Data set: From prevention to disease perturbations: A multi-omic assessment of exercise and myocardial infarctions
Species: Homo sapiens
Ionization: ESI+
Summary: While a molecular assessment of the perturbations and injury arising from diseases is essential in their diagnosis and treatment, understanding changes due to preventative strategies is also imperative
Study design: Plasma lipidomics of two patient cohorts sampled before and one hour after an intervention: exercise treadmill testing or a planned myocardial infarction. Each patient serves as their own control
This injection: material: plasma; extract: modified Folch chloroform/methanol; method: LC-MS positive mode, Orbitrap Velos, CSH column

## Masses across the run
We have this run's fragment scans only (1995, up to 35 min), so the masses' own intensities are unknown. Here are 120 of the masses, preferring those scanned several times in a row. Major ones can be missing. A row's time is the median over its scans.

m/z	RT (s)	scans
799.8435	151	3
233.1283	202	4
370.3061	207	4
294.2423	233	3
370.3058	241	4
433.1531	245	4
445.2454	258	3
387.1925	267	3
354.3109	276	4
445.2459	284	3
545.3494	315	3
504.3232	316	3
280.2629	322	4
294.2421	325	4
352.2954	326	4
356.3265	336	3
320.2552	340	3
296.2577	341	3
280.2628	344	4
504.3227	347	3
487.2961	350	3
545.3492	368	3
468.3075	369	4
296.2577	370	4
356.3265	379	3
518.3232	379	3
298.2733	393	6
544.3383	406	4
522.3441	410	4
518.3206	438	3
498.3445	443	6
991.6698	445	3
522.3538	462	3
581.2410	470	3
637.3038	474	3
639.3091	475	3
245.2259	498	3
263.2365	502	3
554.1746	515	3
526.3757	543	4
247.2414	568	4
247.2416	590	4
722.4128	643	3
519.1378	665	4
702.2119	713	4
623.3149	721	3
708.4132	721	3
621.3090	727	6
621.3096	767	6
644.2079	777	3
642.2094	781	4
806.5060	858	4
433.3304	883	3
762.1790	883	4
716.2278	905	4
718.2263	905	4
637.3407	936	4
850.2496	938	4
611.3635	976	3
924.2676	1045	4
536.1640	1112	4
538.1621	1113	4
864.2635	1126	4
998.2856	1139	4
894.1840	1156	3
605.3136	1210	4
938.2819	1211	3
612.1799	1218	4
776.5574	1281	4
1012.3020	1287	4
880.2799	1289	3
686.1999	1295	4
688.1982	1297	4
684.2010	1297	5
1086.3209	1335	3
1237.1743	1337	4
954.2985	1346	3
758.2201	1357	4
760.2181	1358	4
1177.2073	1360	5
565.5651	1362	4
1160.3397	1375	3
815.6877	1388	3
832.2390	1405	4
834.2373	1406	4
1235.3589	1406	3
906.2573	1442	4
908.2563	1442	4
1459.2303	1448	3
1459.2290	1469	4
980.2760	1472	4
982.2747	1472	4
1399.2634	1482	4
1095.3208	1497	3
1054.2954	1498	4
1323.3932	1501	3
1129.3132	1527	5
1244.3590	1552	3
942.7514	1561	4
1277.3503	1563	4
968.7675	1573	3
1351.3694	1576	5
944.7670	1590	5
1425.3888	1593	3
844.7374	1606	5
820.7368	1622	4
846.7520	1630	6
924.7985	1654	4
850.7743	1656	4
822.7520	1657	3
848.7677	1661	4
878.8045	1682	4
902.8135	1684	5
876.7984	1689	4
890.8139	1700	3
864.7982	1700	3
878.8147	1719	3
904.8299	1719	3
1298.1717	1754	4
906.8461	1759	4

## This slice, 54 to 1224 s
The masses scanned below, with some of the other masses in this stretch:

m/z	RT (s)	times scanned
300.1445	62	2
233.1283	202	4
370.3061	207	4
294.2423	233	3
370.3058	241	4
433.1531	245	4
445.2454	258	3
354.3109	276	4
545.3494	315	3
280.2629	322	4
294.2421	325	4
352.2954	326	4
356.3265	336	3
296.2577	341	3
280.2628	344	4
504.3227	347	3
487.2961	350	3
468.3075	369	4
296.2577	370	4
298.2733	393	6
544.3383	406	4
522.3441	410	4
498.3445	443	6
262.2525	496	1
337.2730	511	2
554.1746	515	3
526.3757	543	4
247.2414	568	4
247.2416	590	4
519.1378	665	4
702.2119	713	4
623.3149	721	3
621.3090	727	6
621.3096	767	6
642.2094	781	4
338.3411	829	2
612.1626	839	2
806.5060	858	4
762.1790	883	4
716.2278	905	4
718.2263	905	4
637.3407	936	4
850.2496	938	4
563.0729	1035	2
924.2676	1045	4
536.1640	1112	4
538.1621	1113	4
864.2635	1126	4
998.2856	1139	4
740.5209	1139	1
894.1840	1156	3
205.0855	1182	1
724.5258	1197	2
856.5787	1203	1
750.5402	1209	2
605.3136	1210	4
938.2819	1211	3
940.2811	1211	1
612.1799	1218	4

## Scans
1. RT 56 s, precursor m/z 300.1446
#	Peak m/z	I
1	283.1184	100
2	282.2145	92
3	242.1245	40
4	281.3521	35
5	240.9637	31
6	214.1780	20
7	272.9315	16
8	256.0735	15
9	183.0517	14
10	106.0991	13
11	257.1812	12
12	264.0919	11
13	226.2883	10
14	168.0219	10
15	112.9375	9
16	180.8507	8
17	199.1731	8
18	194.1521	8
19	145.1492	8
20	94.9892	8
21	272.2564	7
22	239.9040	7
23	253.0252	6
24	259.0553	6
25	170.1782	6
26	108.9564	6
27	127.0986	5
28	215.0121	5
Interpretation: Ion formula probably C15H18N5O2+.

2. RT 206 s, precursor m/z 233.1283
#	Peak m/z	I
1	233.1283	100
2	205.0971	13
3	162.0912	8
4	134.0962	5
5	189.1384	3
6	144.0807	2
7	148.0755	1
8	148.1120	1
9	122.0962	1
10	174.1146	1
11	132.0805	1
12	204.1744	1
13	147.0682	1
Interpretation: Level 4: C13H16N2O2 | [M+H]+.
Fragment ions:
  233.1283 C13H17N2O2+ precursor
  205.0971 C11H13N2O2+ (C2H4 lost)
  189.1384 C12H17N2+ (CO2 lost)
  162.0912 C10H12NO+ (C3H5NO lost)
  148.1120 C10H14N+ (C3H3NO2 lost)
  148.0755 C9H10NO+ (C4H7NO lost)
  144.0807 C10H10N+ (C3H7NO2 lost)
  134.0962 C9H12N+ (C4H5NO2 lost)
  132.0805 C9H10N+
  122.0962 C8H12N+

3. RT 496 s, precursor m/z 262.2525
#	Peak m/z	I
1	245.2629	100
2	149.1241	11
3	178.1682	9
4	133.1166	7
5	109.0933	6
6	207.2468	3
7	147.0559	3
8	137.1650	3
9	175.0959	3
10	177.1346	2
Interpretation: Ion formula C18H32N+; adduct and structure open. Another ion of the same compound would help confirm this. Some main peaks are unassigned, so the spectrum may be mixed.

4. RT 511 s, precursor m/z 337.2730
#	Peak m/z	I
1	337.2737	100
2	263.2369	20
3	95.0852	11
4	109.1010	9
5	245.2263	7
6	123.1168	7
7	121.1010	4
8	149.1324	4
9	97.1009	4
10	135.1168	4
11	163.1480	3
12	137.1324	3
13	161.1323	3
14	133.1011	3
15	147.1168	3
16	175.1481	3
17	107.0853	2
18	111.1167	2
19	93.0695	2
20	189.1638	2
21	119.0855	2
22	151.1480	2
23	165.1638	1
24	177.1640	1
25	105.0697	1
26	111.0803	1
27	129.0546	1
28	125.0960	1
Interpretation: Ion formula C21H37O3+; adduct and structure open. Confidence 1.00.
Fragment ions:
  337.2737 C21H37O3+ precursor
  263.2369 C18H31O+ (C3H6O2 lost)
  245.2263 C18H29+ (C3H8O3 lost)
  189.1638 C14H21+
  177.1640 C13H21+
  175.1481 C13H19+
  165.1638 C12H21+
  163.1480 C12H19+
  161.1323 C12H17+
  151.1480 C11H19+
  149.1324 C11H17+
  147.1168 C11H15+
  137.1324 C10H17+
  135.1168 C10H15+
  133.1011 C10H13+
  129.0546 C6H9O3+
  125.0960 C8H13O+
  123.1168 C9H15+
  121.1010 C9H13+
  119.0855 C9H11+
  111.1167 C8H15+
  111.0803 C7H11O+
  109.1010 C8H13+
  107.0853 C8H11+
  105.0697 C8H9+
  97.1009 C7H13+
  95.0852 C7H11+
  93.0695 C7H9+

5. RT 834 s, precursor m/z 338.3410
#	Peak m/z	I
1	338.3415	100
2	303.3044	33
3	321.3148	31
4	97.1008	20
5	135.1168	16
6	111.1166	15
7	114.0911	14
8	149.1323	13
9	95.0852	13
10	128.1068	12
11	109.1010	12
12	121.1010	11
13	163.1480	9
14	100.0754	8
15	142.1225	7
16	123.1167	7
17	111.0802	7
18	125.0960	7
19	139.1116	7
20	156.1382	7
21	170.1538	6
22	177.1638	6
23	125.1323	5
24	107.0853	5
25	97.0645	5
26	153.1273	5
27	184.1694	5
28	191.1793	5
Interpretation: Ion C22H44NO+, likely [M+H]+ of C22H43NO; structure open. Confidence 0.97. Class: Fatty Acyls.
Fragment ions:
  338.3415 C22H44NO+ precursor
  321.3148 C22H41O+ (NH3 lost)
  303.3044 C22H39+ (H2O + NH3 lost)
  184.1694 C11H22NO+
  177.1638 C13H21+
  170.1538 C10H20NO+
  163.1480 C12H19+
  156.1382 C9H18NO+
  153.1273 C10H17O+
  149.1323 C11H17+
  142.1225 C8H16NO+
  139.1116 C9H15O+
  135.1168 C10H15+
  128.1068 C7H14NO+
  125.1323 C9H17+
  125.0960 C8H13O+
  123.1167 C9H15+
  121.1010 C9H13+
  114.0911 C6H12NO+
  111.1166 C8H15+
  111.0802 C7H11O+
  109.1010 C8H13+
  107.0853 C8H11+
  100.0754 C5H10NO+
  97.1008 C7H13+
  97.0645 C6H9O+
  95.0852 C7H11+

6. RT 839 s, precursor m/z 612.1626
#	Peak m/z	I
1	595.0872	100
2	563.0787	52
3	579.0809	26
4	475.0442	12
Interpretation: Likely siloxane background ion. This scan alone may not settle the call. Confidence 0.93.

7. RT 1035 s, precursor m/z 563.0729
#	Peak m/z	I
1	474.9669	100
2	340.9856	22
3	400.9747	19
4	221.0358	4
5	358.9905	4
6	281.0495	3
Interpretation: Likely siloxane background ion. This scan alone may not settle the call. Confidence 0.93.

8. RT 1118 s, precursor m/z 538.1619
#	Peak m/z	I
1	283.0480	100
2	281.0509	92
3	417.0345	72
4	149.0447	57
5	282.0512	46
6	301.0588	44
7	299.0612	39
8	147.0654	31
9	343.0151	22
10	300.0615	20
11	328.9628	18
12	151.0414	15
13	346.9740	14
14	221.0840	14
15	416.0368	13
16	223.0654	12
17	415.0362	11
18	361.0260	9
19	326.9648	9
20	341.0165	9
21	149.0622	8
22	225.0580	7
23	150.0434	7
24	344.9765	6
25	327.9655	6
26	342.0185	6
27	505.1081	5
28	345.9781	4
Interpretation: Fragments with one fitting formula: 149.0447 C5H9O5+, 147.0654 C6H11O4+.

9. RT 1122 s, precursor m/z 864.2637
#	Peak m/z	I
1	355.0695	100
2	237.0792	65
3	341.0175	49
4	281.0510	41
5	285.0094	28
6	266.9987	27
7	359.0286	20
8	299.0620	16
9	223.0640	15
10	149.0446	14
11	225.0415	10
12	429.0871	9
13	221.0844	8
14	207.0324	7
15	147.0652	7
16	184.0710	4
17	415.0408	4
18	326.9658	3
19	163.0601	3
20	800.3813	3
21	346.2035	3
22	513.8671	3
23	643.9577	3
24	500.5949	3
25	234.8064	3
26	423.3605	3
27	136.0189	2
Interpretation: Fragments with one fitting formula: 149.0446 C5H9O5+, 147.0652 C6H11O4+.

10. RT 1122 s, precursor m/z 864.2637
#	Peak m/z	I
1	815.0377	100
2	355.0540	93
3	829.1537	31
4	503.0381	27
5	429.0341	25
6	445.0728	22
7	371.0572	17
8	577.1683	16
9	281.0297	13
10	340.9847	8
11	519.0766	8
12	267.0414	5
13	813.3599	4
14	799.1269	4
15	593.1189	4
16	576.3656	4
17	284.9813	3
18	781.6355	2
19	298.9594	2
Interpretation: Likely siloxane background ion. This scan alone may not settle the call. Confidence 0.93.

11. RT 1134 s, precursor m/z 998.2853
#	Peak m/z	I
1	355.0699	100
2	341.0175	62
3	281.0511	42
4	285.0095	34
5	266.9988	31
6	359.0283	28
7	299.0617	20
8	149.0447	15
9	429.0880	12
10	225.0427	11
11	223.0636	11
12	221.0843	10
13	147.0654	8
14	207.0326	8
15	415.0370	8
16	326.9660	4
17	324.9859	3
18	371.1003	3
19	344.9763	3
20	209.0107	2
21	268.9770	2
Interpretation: Fragments with one fitting formula: 149.0447 C5H9O5+, 147.0654 C6H11O4+.

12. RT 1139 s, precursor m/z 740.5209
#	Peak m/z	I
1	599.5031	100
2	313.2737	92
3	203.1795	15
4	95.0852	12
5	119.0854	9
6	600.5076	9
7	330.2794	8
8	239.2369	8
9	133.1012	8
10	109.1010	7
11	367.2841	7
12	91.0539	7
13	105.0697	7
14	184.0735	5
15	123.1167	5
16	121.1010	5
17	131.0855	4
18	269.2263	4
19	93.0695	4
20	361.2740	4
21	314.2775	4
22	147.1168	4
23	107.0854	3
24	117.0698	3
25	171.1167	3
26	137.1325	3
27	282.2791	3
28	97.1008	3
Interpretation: Ion formula C41H75NO8P+; adduct and structure open. Confidence 1.00. Class: Glycerophospholipids.
Fragment ions:
  599.5031 C39H67O4+
  367.2841 C22H39O4+
  330.2794 C22H36NO+
  313.2737 C19H37O3+
  269.2263 C20H29+
  239.2369 C16H31O+
  203.1795 C15H23+
  184.0735 C5H15NO4P+
  133.1012 C10H13+
  131.0855 C10H11+
  123.1167 C9H15+
  121.1010 C9H13+
  119.0854 C9H11+
  109.1010 C8H13+
  105.0697 C8H9+
  95.0852 C7H11+
  93.0695 C7H9+
  91.0539 C7H7+

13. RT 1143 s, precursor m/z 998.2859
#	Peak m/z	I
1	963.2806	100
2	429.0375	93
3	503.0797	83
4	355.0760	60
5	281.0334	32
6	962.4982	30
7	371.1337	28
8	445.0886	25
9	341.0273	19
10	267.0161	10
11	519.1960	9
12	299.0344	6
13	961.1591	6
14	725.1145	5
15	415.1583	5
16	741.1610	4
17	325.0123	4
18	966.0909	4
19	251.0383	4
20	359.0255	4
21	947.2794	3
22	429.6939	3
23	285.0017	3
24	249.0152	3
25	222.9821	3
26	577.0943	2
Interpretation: Likely siloxane background ion. This scan alone may not settle the call. Confidence 0.93.

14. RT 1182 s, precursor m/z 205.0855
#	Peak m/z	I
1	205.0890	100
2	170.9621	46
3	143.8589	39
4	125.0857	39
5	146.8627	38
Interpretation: Ion formula probably C12H13O3+.

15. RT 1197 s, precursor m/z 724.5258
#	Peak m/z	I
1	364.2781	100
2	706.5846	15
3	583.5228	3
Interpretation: Ion formula probably C41H75NO7P+. This scan alone may not settle the call.

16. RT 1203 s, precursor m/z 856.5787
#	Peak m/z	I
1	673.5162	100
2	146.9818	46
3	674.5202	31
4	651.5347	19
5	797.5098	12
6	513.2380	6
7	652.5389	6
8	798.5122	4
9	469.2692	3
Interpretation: A weak lead: PC 40:6, C48H84NO8P, [M+Na]+. Confidence 0.61.
Fragment ions:
  797.5098 C45H75NaO8P+ (C3H9N lost)
  651.5347 C43H71O4+
  513.2380 C27H39NaO6P+
  146.9818 C2H5NaO4P+

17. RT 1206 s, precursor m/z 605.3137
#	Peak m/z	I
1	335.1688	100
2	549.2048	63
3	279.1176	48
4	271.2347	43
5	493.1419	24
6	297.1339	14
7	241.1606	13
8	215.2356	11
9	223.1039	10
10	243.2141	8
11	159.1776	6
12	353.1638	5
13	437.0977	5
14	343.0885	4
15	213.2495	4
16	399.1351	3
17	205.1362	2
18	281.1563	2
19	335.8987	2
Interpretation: Ion formula C33H51O6P2+; adduct and structure open. This scan alone may not settle the call.

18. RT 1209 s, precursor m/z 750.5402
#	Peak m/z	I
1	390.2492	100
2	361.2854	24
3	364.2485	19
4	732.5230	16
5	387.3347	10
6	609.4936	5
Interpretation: Ion formula probably C43H77NO7P+. This scan alone may not settle the call.

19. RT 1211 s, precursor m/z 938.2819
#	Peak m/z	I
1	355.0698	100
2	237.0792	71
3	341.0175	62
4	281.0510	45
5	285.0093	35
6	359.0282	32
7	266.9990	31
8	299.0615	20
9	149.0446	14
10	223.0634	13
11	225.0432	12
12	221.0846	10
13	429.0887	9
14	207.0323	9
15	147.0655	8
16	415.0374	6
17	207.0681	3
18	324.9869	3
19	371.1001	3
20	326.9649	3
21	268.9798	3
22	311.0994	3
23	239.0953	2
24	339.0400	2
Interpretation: Fragments with one fitting formula: 149.0446 C5H9O5+, 147.0655 C6H11O4+.

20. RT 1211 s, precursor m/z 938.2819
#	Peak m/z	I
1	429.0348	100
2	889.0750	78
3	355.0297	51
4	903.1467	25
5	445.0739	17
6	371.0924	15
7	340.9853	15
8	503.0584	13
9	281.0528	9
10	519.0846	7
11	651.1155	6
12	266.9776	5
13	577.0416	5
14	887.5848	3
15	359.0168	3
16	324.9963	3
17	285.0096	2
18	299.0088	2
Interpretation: Likely siloxane background ion. This scan alone may not settle the call. Confidence 0.93.

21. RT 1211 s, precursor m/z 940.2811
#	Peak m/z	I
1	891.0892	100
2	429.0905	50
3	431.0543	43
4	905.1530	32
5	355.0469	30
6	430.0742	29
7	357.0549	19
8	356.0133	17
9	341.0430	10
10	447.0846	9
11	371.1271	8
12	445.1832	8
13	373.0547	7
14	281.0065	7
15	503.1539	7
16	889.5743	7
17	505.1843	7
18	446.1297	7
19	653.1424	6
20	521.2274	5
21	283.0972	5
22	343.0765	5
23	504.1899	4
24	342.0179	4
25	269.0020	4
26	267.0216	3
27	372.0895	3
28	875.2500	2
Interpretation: Likely siloxane background ion. This scan alone may not settle the call. Confidence 0.93.

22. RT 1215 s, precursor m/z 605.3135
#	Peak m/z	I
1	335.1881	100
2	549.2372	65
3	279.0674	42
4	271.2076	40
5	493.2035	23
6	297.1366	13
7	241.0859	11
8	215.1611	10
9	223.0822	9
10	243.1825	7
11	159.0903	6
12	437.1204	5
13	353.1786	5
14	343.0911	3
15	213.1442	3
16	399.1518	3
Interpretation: Ion formula C33H51O6P2+; adduct and structure open. This scan alone may not settle the call.

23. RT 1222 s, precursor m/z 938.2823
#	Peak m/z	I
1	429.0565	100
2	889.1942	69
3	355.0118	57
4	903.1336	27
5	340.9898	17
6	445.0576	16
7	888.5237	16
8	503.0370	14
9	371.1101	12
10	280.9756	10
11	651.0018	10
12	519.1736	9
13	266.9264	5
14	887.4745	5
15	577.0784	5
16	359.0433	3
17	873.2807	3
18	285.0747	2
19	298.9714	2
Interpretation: Likely siloxane background ion. This scan alone may not settle the call. Confidence 0.93.

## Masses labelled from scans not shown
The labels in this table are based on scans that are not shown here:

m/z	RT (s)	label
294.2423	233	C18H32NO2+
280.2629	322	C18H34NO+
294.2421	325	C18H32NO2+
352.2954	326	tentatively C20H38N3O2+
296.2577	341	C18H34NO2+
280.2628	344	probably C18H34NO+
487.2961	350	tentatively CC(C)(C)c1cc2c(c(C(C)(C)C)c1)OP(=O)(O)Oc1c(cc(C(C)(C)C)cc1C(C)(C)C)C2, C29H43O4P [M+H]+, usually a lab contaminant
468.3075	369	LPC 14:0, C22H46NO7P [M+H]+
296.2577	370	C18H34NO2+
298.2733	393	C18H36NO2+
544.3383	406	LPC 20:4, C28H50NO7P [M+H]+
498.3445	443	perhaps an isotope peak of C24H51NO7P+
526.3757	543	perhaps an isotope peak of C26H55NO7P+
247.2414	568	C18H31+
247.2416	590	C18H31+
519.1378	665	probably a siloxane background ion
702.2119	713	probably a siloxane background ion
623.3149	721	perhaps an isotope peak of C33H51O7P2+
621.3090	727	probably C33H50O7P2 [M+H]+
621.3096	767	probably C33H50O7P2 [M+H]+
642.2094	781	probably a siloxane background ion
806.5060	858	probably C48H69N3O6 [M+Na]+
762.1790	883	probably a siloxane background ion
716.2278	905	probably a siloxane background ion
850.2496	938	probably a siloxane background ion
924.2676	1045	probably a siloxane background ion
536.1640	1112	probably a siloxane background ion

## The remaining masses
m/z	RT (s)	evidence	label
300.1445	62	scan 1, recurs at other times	tentatively C15H18N5O2+ (perhaps background, or a peak's tail)
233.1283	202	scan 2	probably C13H16N2O2 [M+H]+
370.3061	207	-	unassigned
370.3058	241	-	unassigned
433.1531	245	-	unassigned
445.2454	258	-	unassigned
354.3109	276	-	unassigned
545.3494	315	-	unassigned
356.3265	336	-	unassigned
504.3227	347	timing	probably [M+NH4]+ of the molecule that gives 487.2961 (C29H43O4P), usually a lab contaminant
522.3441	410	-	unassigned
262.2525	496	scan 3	probably C18H32N+ (the spectrum may be mixed)
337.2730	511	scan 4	C21H37O3+
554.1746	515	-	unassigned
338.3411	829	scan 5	probably C22H43NO [M+H]+
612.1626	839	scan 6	probably a siloxane background ion
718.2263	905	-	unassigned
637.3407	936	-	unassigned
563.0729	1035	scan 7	probably a siloxane background ion
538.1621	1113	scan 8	unassigned
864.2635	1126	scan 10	probably a siloxane background ion
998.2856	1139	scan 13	probably a siloxane background ion
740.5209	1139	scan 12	C41H75NO8P+
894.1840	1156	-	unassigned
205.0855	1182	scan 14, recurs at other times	tentatively C12H13O3+ (perhaps background, or a peak's tail)
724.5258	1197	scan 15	tentatively C41H75NO7P+
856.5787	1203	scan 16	tentatively PC 40:6, C48H84NO8P [M+Na]+
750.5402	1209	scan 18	tentatively C43H77NO7P+
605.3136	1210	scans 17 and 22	probably C33H51O6P2+
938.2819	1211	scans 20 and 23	probably a siloxane background ion
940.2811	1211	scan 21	probably a siloxane background ion
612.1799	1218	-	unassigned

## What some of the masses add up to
- At 350 s, 2 masses probably come from one molecule, tentatively CC(C)(C)c1cc2c(c(C(C)(C)C)c1)OP(=O)(O)Oc1c(cc(C(C)(C)C)cc1C(C)(C)C)C2 (C29H43O4P), usually a lab contaminant: 487.2961 [M+H]+ and 504.3227 [M+NH4]+.